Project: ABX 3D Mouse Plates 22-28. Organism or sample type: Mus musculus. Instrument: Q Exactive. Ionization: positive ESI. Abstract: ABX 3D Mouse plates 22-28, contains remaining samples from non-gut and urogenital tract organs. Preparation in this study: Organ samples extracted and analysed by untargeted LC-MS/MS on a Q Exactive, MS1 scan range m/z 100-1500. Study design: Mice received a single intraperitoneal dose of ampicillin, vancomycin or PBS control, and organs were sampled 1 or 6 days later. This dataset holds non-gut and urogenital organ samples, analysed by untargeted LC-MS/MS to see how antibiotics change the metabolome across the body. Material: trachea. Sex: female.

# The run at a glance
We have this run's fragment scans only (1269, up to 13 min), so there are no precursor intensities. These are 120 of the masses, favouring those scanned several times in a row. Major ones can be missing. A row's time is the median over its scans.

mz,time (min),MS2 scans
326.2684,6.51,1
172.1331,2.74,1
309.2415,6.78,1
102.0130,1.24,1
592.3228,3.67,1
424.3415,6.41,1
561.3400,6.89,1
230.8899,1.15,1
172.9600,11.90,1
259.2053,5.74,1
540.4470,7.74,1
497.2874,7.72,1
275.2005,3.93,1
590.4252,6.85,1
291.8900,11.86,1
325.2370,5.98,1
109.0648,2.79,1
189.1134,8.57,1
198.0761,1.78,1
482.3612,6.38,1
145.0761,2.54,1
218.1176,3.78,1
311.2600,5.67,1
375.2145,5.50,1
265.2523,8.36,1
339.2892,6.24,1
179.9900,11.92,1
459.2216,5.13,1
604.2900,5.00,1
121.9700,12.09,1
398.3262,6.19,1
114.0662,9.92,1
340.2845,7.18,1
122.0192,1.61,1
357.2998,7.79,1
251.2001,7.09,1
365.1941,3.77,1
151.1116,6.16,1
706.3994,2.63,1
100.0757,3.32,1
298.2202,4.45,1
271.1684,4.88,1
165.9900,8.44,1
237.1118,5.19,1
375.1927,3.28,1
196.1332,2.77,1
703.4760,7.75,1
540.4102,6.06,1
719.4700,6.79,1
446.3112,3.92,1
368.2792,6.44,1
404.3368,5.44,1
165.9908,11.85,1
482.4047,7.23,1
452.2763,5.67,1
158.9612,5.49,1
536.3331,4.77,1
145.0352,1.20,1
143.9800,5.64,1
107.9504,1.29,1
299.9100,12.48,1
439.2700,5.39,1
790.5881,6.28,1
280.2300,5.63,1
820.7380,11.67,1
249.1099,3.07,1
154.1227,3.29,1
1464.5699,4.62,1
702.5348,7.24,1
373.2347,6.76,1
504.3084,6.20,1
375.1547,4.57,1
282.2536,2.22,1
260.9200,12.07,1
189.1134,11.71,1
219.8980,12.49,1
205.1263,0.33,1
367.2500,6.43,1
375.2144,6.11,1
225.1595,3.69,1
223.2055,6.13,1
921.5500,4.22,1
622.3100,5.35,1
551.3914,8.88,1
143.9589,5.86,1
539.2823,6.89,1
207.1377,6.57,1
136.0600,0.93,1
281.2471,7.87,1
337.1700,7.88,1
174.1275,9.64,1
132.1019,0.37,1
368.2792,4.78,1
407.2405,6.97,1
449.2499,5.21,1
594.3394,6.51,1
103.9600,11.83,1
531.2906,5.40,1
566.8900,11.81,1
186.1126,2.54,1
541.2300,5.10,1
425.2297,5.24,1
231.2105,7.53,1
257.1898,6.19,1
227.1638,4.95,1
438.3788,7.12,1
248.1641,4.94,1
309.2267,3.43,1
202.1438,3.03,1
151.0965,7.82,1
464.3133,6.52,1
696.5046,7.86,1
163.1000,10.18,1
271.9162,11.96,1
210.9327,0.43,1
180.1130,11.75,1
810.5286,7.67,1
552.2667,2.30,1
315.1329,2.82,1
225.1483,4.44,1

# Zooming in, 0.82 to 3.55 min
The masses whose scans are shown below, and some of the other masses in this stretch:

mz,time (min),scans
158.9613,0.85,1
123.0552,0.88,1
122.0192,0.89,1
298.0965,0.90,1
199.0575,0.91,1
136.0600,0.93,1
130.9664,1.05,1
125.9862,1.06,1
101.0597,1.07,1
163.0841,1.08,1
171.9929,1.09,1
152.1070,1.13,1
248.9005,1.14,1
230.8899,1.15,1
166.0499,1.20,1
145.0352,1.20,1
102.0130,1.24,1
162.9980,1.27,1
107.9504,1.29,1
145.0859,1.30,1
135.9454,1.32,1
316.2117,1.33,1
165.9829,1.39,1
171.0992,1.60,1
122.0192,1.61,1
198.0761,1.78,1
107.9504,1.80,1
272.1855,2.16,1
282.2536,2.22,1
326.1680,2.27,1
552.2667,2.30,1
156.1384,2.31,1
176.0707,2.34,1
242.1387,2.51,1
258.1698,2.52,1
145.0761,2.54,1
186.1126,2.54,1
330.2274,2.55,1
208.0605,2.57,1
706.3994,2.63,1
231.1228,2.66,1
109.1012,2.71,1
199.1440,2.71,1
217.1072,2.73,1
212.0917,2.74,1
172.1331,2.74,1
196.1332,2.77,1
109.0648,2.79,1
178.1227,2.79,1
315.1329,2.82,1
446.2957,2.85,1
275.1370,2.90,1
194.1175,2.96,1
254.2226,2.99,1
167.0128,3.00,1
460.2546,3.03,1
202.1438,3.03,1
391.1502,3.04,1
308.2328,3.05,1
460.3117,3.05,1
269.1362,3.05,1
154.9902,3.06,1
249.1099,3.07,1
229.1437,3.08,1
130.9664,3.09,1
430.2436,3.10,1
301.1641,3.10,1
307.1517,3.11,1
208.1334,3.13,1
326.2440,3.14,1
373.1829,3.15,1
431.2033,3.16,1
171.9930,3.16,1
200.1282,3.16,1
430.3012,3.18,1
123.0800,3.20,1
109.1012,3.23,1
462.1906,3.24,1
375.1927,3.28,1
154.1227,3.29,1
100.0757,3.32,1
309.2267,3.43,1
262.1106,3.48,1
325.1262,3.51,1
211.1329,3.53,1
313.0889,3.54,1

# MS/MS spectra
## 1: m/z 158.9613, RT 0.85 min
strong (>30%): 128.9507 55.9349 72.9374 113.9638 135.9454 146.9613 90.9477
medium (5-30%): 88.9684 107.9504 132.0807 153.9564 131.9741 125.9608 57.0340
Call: Reads as salt cluster ion. (p = 0.80)

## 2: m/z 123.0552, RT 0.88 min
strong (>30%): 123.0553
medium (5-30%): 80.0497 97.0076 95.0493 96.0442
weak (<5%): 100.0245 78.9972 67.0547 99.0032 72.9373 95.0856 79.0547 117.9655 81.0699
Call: [M+H]+ of C6H6N2O, probably Nicotinamide, NC(=O)c1cccnc1.

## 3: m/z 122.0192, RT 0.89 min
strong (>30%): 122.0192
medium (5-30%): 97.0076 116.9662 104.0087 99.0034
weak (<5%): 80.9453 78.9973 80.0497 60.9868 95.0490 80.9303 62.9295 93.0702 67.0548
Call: Losses from the precursor: H2O to 104.0087.

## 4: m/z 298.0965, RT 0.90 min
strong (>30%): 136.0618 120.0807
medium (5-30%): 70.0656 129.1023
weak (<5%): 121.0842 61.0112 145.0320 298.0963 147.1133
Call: [M+H]+ of C11H15N5O3S; probably 5'-methylthioadenosine, CSCC1OC(n2cnc3c(N)ncnc32)C(O)C1O or a near isomer. (p = 0.72). Likely class: 5'-deoxyribonucleosides.
Possible structures for C11H15N5O3S [M+H]+ (probability): 0.37 5'-methylthioadenosine, CSCC1OC(n2cnc3c(N)ncnc32)C(O)C1O; 0.63 none of these
Fragment ions: 70.0656: C4H8N+; 120.0807: C8H10N+ (C3H6N4O3S lost); 129.1023: C6H13N2O+ (C5H3N3O2S lost); 136.0618: C5H6N5+ (C6H10O3S lost); 298.0963: C11H16N5O3S+ precursor

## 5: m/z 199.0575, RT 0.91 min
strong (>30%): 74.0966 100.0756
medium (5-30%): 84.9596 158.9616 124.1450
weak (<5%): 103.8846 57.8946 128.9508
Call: Unknown.

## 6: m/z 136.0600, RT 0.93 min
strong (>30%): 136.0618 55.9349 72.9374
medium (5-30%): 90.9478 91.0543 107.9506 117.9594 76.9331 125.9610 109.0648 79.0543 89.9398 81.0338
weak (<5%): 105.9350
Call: Unassigned.

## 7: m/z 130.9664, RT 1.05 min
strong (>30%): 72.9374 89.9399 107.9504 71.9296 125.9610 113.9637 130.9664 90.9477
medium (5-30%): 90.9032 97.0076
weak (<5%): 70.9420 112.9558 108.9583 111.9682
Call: Reads as inorganic or metal-containing ion. (p = 0.80)

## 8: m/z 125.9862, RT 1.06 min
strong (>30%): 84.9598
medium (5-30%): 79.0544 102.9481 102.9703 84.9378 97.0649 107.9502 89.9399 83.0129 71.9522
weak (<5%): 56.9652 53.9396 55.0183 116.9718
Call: Reads as inorganic or metal-containing ion. (p = 0.80)

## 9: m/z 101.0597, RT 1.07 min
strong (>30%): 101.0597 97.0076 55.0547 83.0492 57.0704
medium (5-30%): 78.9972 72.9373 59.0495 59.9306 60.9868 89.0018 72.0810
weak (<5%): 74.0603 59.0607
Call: Likely formula C5H8O2 ([M+H]+, ion C5H9O2+). (p = 0.90).
Possible structures for C5H8O2 [M+H]+ (probability): 0.16 Acetylacetone, CC(=O)CC(C)=O; 0.05 4,4-dimethyloxetan-2-one, CC1(C)CC(=O)O1; 0.04 3,3-Dimethylacrylic acid, CC(C)=CC(=O)O; 0.03 Tiglic acid, CC=C(C)C(=O)O; 0.72 none of these
Fragment ions: 55.0547: C4H7+ (CH2O2 lost); 57.0704: C4H9+ (CO2 lost); 59.0495: C3H7O+ (C2H2O lost); 83.0492: C5H7O+ (H2O lost); 101.0597: C5H9O2+ precursor

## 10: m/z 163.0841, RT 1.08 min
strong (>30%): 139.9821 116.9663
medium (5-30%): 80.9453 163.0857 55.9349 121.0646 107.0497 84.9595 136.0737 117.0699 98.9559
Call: Reads as inorganic or metal-containing ion. A better scan would help confirm this. (p = 0.78)

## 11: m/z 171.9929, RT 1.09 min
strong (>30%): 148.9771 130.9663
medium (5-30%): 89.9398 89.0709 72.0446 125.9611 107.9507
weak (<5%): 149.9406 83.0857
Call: Reads as inorganic or metal-containing ion. (p = 0.80)

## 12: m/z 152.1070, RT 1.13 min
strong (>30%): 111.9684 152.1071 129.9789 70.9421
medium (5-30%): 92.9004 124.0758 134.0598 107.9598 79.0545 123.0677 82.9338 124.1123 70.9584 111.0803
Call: Tentative composition C9H14NO+. A better scan would help confirm this. Some main peaks are unassigned, so the spectrum may be mixed.

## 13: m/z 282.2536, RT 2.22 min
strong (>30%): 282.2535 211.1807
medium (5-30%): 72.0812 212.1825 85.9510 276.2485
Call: Tentative composition C16H32N3O+. (p = 0.59).
Possible structures for C16H31N3O [M+H]+ (probability): 0.12 N-[2-(5-nonyl-1,3,4-oxadiazol-2-yl)ethyl]propan-1-amine, CCCCCCCCCc1nnc(CCNCCC)o1; 0.03 N-[2-(5-nonyl-1,3,4-oxadiazol-2-yl)ethyl]propan-2-amine, CCCCCCCCCc1nnc(CCNC(C)C)o1; 0.85 none of these
Fragment ions: 72.0812: C4H10N+; 211.1807: C12H23N2O+ (C4H9N lost); 282.2535: C16H32N3O+ precursor

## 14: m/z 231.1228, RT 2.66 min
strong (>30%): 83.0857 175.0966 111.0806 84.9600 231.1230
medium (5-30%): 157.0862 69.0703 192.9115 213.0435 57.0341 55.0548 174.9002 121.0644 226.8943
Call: Likely formula C11H18O5 ([M+H]+, ion C11H19O5+). (p = 0.81).
Possible structures for C11H18O5 [M+H]+ (probability): 0.29 8-(oxiran-2-ylmethoxy)-8-oxooctanoic acid, O=C(O)CCCCCCC(=O)OCC1CO1; 0.71 none of these
Fragment ions: 55.0548: C4H7+ (C7H12O5 lost); 57.0341: C3H5O+ (C8H14O4 lost); 69.0703: C5H9+ (C6H10O5 lost); 83.0857: C6H11+ (C5H8O5 lost); 111.0806: C7H11O+ (C4H8O4 lost); 121.0644: C8H9O+; 157.0862: C8H13O3+ (C3H6O2 lost); 175.0966: C8H15O4+ (C3H4O lost); 231.1230: C11H19O5+ precursor

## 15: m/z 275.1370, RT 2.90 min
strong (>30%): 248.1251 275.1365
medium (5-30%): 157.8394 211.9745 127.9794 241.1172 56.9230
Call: Tentative composition C13H20N2NaO3+. (p = 0.62).
Fragment ions: 248.1251: C12H19NNaO3+ (HCN lost); 275.1365: C13H20N2NaO3+ precursor

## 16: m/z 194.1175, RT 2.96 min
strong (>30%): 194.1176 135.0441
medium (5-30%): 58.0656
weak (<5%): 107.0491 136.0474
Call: [M]+ of C11H16NO2; best candidate, uncertain: (4-carboxyphenyl)methyl-trimethylazanium, C[N+](C)(C)Cc1ccc(C(=O)O)cc1. (p = 0.58).
Possible structures for C11H16NO2 [M]+ (probability): 0.58 (4-carboxyphenyl)methyl-trimethylazanium, C[N+](C)(C)Cc1ccc(C(=O)O)cc1; 0.06 (3-carboxyphenyl)methyl-trimethylazanium, C[N+](C)(C)Cc1cccc(C(=O)O)c1; 0.36 none of these
Fragment ions: 58.0656: C3H8N+ (C8H8O2 lost); 107.0491: C7H7O+ (C4H9NO lost); 135.0441: C8H7O2+ (C3H9N lost); 194.1176: C11H16NO2+ precursor

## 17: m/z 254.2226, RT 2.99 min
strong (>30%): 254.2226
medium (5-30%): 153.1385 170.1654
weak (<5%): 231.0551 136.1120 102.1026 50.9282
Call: Candidate ion formulas, none certain: C14H28N3O+ 0.75. The first would be C14H27N3O as [M+H]+. If C14H28N3O+: fragment formulas: 170.1654 C9H20N3+, 153.1385 C9H17N2+, 136.1120 C9H14N+, 102.1026 C4H12N3+.

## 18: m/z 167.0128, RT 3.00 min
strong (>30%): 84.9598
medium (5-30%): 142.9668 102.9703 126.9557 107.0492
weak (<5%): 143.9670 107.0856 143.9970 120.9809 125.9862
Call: Reads as inorganic or metal-containing ion. (p = 0.80)

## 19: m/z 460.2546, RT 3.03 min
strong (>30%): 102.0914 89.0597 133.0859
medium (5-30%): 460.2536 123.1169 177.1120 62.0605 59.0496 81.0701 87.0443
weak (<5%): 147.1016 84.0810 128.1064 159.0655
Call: Fragments with one fitting formula: 133.0859 C6H13O3+, 123.1169 C9H15+, 102.0914 C5H12NO+, 89.0597 C4H9O2+, 87.0443 C4H7O2+, 81.0701 C6H9+, 62.0605 C2H8NO+, 59.0496 C3H7O+. Possible markers: 133.0859 (polyethylene glycol unit), 89.0597 (polyethylene glycol unit). Candidate ion formulas, none certain: C22H38NO9+ 0.49.

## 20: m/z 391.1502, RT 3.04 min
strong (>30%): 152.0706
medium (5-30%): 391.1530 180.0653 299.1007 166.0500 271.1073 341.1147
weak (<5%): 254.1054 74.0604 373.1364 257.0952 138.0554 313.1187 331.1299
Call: Fragments with one fitting formula: 152.0706 C8H10NO2+.

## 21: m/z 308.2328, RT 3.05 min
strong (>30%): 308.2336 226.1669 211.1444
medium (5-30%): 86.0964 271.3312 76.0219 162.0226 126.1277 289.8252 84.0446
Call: Tentative composition C17H30N3O2+. Another ion of the same compound would help confirm this. (p = 0.78).
Fragment ions: 84.0446: C4H6NO+; 86.0964: C5H12N+; 126.1277: C8H16N+ (C9H14N2O2 lost); 211.1444: C11H19N2O2+ (C6H11N lost); 308.2336: C17H30N3O2+ precursor

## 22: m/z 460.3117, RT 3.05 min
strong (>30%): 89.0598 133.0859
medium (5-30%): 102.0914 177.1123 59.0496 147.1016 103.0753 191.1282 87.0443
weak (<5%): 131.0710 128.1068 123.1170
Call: Tentative composition C20H46NO10+. (p = 0.76). Likely class: Organooxygen compounds.
Fragment ions: 59.0496: C3H7O+; 87.0443: C4H7O2+; 89.0598: C4H9O2+; 103.0753: C5H11O2+; 133.0859: C6H13O3+; 147.1016: C7H15O3+; 177.1123: C8H17O4+; 191.1282: C9H19O4+

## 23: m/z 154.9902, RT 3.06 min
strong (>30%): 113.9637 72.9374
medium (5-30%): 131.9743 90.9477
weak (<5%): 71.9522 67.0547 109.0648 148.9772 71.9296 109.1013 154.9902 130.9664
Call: Reads as inorganic or metal-containing ion. (p = 0.80)

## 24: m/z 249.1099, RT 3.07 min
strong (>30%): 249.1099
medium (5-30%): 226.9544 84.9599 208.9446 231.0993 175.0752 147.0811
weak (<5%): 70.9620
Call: Tentative composition C12H18NaO4+. A better scan would help confirm this.

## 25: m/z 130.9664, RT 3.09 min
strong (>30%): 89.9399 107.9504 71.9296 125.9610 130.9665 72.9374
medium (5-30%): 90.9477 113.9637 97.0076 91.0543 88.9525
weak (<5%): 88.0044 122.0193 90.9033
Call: Probably not a sample metabolite as such: iron adduct ion, FeC2H5NO2+. (p = 0.97)

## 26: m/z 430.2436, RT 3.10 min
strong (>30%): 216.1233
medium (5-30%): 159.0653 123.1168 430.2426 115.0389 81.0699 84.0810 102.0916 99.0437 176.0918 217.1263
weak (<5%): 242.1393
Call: [M+H]+ of C21H35NO8, probably COC(=O)CCC(=O)OCCN1C(C)(C)CC(OC(=O)CCC(=O)OC)CC1(C)C. (p = 0.78). Likely class: Carboxylic acids and derivatives.
Possible structures for C21H35NO8 [M+H]+ (probability): 0.78 COC(=O)CCC(=O)OCCN1C(C)(C)CC(OC(=O)CCC(=O)OC)CC1(C)C; 0.22 none of these
Fragment ions: 81.0699: C6H9+; 84.0810: C5H10N+ tetrahydropyridinium (piperidine type); 99.0437: C5H7O2+; 102.0916: C5H12NO+; 115.0389: C5H7O3+ from *C(=O)CCC(=O)OC; 123.1168: C9H15+; 159.0653: C7H11O4+ from *CCOC(=O)CCC(=O)OC; 176.0918: C7H14NO4+; 216.1233: C10H18NO4+; 430.2426: C21H36NO8+ precursor

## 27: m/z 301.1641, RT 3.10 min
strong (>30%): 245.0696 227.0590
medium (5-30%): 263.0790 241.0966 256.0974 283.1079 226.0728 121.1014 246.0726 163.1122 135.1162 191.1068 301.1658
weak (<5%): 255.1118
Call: The ion is C15H25O6+. A better scan would help confirm this. Some main peaks are unassigned, so the spectrum may be mixed.

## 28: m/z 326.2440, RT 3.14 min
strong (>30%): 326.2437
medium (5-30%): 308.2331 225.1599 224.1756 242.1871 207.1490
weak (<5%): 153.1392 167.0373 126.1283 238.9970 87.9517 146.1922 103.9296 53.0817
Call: Likely formula C17H31N3O3 ([M+H]+, ion C17H32N3O3+). (p = 0.72).
Fragment ions: 126.1283: C8H16N+; 153.1392: C9H17N2+ (C8H15NO3 lost); 207.1490: C12H19N2O+ (C5H13NO2 lost); 224.1756: C12H22N3O+ (C5H10O2 lost); 225.1599: C12H21N2O2+ (C5H11NO lost); 242.1871: C12H24N3O2+ (C5H8O lost); 308.2331: C17H30N3O2+ (H2O lost); 326.2437: C17H32N3O3+ precursor

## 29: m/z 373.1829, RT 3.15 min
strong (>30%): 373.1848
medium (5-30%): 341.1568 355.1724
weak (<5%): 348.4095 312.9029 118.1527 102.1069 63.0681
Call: Tentative composition C16H30NaO8+. (p = 0.86).
Possible structures for C16H30O8 [M+Na]+ (probability): 0.11 Galactose grease, COC(=O)CCCCCCCCOC1OC(CO)C(O)C(O)C1O; 0.89 none of these
Fragment ions: 341.1568: C15H26NaO7+ (CH4O lost); 355.1724: C16H28NaO7+ (H2O lost); 373.1848: C16H30NaO8+ precursor

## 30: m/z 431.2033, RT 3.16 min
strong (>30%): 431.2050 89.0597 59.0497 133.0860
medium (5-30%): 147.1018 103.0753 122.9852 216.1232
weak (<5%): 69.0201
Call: Fragments with one fitting formula: 147.1018 C7H15O3+, 133.0860 C6H13O3+, 103.0753 C5H11O2+, 89.0597 C4H9O2+, 59.0497 C3H7O+. Possible markers: 133.0860 (polyethylene glycol unit), 89.0597 (polyethylene glycol unit).

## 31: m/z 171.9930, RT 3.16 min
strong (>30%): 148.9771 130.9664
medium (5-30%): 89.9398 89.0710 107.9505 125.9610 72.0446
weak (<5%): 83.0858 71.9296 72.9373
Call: Reads as inorganic or metal-containing ion. (p = 0.80)

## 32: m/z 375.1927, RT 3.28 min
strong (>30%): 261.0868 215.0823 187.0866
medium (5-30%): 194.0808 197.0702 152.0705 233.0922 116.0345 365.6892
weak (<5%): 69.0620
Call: Fragments with one fitting formula: 152.0705 C8H10NO2+, 116.0345 C4H6NO3+.

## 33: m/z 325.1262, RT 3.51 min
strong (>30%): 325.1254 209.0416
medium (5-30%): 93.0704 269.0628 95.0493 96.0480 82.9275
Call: Losses from the precursor: C4H8 to 269.0628. Fragments with one fitting formula: 95.0493 C6H7O+, 93.0704 C7H9+.

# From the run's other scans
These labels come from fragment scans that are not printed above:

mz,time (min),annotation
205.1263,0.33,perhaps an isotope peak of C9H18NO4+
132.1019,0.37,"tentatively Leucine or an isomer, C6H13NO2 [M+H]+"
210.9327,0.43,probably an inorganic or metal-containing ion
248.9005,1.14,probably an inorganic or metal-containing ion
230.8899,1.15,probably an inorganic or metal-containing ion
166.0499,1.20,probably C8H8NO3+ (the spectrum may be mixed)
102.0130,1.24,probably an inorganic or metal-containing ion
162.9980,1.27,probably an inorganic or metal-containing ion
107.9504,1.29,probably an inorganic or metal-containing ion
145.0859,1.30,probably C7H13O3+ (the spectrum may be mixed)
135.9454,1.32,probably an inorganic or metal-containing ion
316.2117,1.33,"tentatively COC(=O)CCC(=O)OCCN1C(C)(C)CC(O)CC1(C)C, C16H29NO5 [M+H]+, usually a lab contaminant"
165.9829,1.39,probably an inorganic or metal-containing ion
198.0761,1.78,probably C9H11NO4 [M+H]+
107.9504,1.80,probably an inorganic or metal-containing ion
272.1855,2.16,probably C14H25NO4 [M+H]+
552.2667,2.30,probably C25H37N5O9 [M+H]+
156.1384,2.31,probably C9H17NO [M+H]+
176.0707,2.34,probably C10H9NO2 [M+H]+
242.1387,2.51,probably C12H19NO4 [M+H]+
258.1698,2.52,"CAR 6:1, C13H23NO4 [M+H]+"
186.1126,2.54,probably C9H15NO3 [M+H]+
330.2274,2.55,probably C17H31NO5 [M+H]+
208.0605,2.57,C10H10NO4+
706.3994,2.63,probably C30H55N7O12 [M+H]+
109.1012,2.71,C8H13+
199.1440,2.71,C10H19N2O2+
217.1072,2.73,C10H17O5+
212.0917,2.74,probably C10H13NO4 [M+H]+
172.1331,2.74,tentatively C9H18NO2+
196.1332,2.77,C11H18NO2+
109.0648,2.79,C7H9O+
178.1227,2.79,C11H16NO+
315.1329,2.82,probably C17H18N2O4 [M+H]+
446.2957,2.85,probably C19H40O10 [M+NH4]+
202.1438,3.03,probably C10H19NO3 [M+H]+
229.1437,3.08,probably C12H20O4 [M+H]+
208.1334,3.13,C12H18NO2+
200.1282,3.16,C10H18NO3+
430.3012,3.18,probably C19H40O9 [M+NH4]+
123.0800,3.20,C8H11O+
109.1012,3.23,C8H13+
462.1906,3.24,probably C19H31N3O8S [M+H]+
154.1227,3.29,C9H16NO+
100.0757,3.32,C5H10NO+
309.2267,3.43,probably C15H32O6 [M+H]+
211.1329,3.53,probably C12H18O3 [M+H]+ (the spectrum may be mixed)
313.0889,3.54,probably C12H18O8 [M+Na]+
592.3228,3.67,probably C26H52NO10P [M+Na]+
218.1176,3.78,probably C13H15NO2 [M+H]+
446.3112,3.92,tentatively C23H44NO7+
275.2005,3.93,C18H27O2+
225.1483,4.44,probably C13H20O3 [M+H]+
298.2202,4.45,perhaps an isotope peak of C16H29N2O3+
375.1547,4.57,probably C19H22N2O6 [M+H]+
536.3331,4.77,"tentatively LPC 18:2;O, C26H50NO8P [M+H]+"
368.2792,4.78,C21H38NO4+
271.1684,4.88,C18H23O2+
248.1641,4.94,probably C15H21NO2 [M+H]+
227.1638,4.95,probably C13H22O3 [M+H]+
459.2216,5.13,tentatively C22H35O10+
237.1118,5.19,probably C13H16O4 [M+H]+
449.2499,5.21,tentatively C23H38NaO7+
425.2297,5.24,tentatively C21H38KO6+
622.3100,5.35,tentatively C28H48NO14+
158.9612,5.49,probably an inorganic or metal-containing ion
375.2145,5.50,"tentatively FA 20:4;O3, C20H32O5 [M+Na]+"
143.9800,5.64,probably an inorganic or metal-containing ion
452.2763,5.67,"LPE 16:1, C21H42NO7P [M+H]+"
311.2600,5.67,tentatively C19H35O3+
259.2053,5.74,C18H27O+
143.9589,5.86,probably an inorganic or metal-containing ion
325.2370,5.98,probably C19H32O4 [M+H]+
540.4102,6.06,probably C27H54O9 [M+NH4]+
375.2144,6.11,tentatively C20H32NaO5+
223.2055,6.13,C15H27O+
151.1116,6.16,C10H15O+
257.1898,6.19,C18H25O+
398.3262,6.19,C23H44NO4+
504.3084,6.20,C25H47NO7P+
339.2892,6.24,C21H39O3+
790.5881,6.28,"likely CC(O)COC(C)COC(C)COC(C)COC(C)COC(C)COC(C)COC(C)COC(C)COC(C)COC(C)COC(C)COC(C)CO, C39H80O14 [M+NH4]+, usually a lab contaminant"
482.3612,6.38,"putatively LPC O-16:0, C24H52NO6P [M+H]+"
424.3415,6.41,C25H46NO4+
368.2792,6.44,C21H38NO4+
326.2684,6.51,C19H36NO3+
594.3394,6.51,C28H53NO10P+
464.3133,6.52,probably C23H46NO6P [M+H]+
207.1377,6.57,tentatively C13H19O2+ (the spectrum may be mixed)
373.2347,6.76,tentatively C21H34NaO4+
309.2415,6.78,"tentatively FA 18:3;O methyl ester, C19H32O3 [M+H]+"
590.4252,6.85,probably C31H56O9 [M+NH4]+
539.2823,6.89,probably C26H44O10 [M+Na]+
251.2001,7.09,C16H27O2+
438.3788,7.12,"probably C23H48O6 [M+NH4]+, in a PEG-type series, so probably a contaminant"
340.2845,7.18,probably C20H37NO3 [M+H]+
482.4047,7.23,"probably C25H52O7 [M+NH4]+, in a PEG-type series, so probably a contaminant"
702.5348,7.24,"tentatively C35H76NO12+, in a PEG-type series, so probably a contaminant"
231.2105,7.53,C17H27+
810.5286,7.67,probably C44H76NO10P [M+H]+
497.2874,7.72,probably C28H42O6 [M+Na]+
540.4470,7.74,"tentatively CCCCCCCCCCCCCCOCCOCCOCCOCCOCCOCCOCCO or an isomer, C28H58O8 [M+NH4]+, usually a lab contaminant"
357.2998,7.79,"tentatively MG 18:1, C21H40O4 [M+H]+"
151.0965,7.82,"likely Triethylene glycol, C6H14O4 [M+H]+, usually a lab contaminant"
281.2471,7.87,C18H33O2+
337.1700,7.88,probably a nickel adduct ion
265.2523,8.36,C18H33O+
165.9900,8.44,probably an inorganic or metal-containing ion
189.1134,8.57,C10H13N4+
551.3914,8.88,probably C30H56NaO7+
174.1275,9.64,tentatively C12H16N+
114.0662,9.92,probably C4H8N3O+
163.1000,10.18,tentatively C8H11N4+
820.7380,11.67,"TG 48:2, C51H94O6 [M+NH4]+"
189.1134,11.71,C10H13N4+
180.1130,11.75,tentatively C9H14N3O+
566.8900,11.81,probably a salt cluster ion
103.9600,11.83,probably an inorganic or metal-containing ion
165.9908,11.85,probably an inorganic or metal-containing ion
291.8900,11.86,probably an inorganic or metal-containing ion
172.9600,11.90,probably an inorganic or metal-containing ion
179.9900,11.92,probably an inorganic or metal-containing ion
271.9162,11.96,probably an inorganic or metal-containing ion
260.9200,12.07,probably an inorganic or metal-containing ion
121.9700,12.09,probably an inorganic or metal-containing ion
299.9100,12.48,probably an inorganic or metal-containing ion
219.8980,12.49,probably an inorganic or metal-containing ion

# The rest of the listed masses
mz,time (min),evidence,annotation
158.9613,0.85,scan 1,probably a salt cluster ion
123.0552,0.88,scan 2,"likely Nicotinamide, C6H6N2O [M+H]+"
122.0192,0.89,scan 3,unassigned
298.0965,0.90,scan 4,"likely 5'-methylthioadenosine or an isomer, C11H15N5O3S [M+H]+"
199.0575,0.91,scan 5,unassigned
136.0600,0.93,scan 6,unassigned
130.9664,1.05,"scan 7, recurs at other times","probably an inorganic or metal-containing ion (perhaps background, or a peak's tail)"
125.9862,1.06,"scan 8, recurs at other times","probably an inorganic or metal-containing ion (perhaps background, or a peak's tail)"
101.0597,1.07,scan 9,probably C5H8O2 [M+H]+
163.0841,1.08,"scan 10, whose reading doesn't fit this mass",unassigned
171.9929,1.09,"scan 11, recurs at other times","probably an inorganic or metal-containing ion (perhaps background, or a peak's tail)"
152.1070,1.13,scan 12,tentatively C9H14NO+ (the spectrum may be mixed)
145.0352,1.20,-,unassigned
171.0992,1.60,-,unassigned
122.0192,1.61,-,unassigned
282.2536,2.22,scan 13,tentatively C16H32N3O+
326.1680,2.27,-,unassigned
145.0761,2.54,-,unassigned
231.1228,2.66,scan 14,probably C11H18O5 [M+H]+
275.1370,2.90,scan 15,tentatively C13H20N2NaO3+
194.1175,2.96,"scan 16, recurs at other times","tentatively (4-carboxyphenyl)methyl-trimethylazanium, C11H16NO2 [M]+, usually a lab contaminant (perhaps background, or a peak's tail)"
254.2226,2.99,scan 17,unassigned
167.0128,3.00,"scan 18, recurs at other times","probably an inorganic or metal-containing ion (perhaps background, or a peak's tail)"
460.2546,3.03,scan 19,unassigned
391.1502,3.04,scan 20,unassigned
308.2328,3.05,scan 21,tentatively C17H30N3O2+
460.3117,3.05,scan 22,tentatively C20H46NO10+
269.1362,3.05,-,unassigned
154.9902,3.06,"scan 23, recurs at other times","probably an inorganic or metal-containing ion (perhaps background, or a peak's tail)"
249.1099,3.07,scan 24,tentatively C12H18NaO4+
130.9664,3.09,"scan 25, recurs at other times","probably an iron adduct ion (perhaps background, or a peak's tail)"
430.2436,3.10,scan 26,"likely COC(=O)CCC(=O)OCCN1C(C)(C)CC(OC(=O)CCC(=O)OC)CC1(C)C, C21H35NO8 [M+H]+, usually a lab contaminant"
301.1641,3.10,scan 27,probably C15H25O6+ (the spectrum may be mixed)
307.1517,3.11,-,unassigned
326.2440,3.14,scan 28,probably C17H31N3O3 [M+H]+
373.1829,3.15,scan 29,tentatively C16H30NaO8+
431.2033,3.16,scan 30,unassigned
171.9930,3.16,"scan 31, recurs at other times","probably an inorganic or metal-containing ion (perhaps background, or a peak's tail)"
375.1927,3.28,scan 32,unassigned
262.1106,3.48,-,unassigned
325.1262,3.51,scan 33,unassigned
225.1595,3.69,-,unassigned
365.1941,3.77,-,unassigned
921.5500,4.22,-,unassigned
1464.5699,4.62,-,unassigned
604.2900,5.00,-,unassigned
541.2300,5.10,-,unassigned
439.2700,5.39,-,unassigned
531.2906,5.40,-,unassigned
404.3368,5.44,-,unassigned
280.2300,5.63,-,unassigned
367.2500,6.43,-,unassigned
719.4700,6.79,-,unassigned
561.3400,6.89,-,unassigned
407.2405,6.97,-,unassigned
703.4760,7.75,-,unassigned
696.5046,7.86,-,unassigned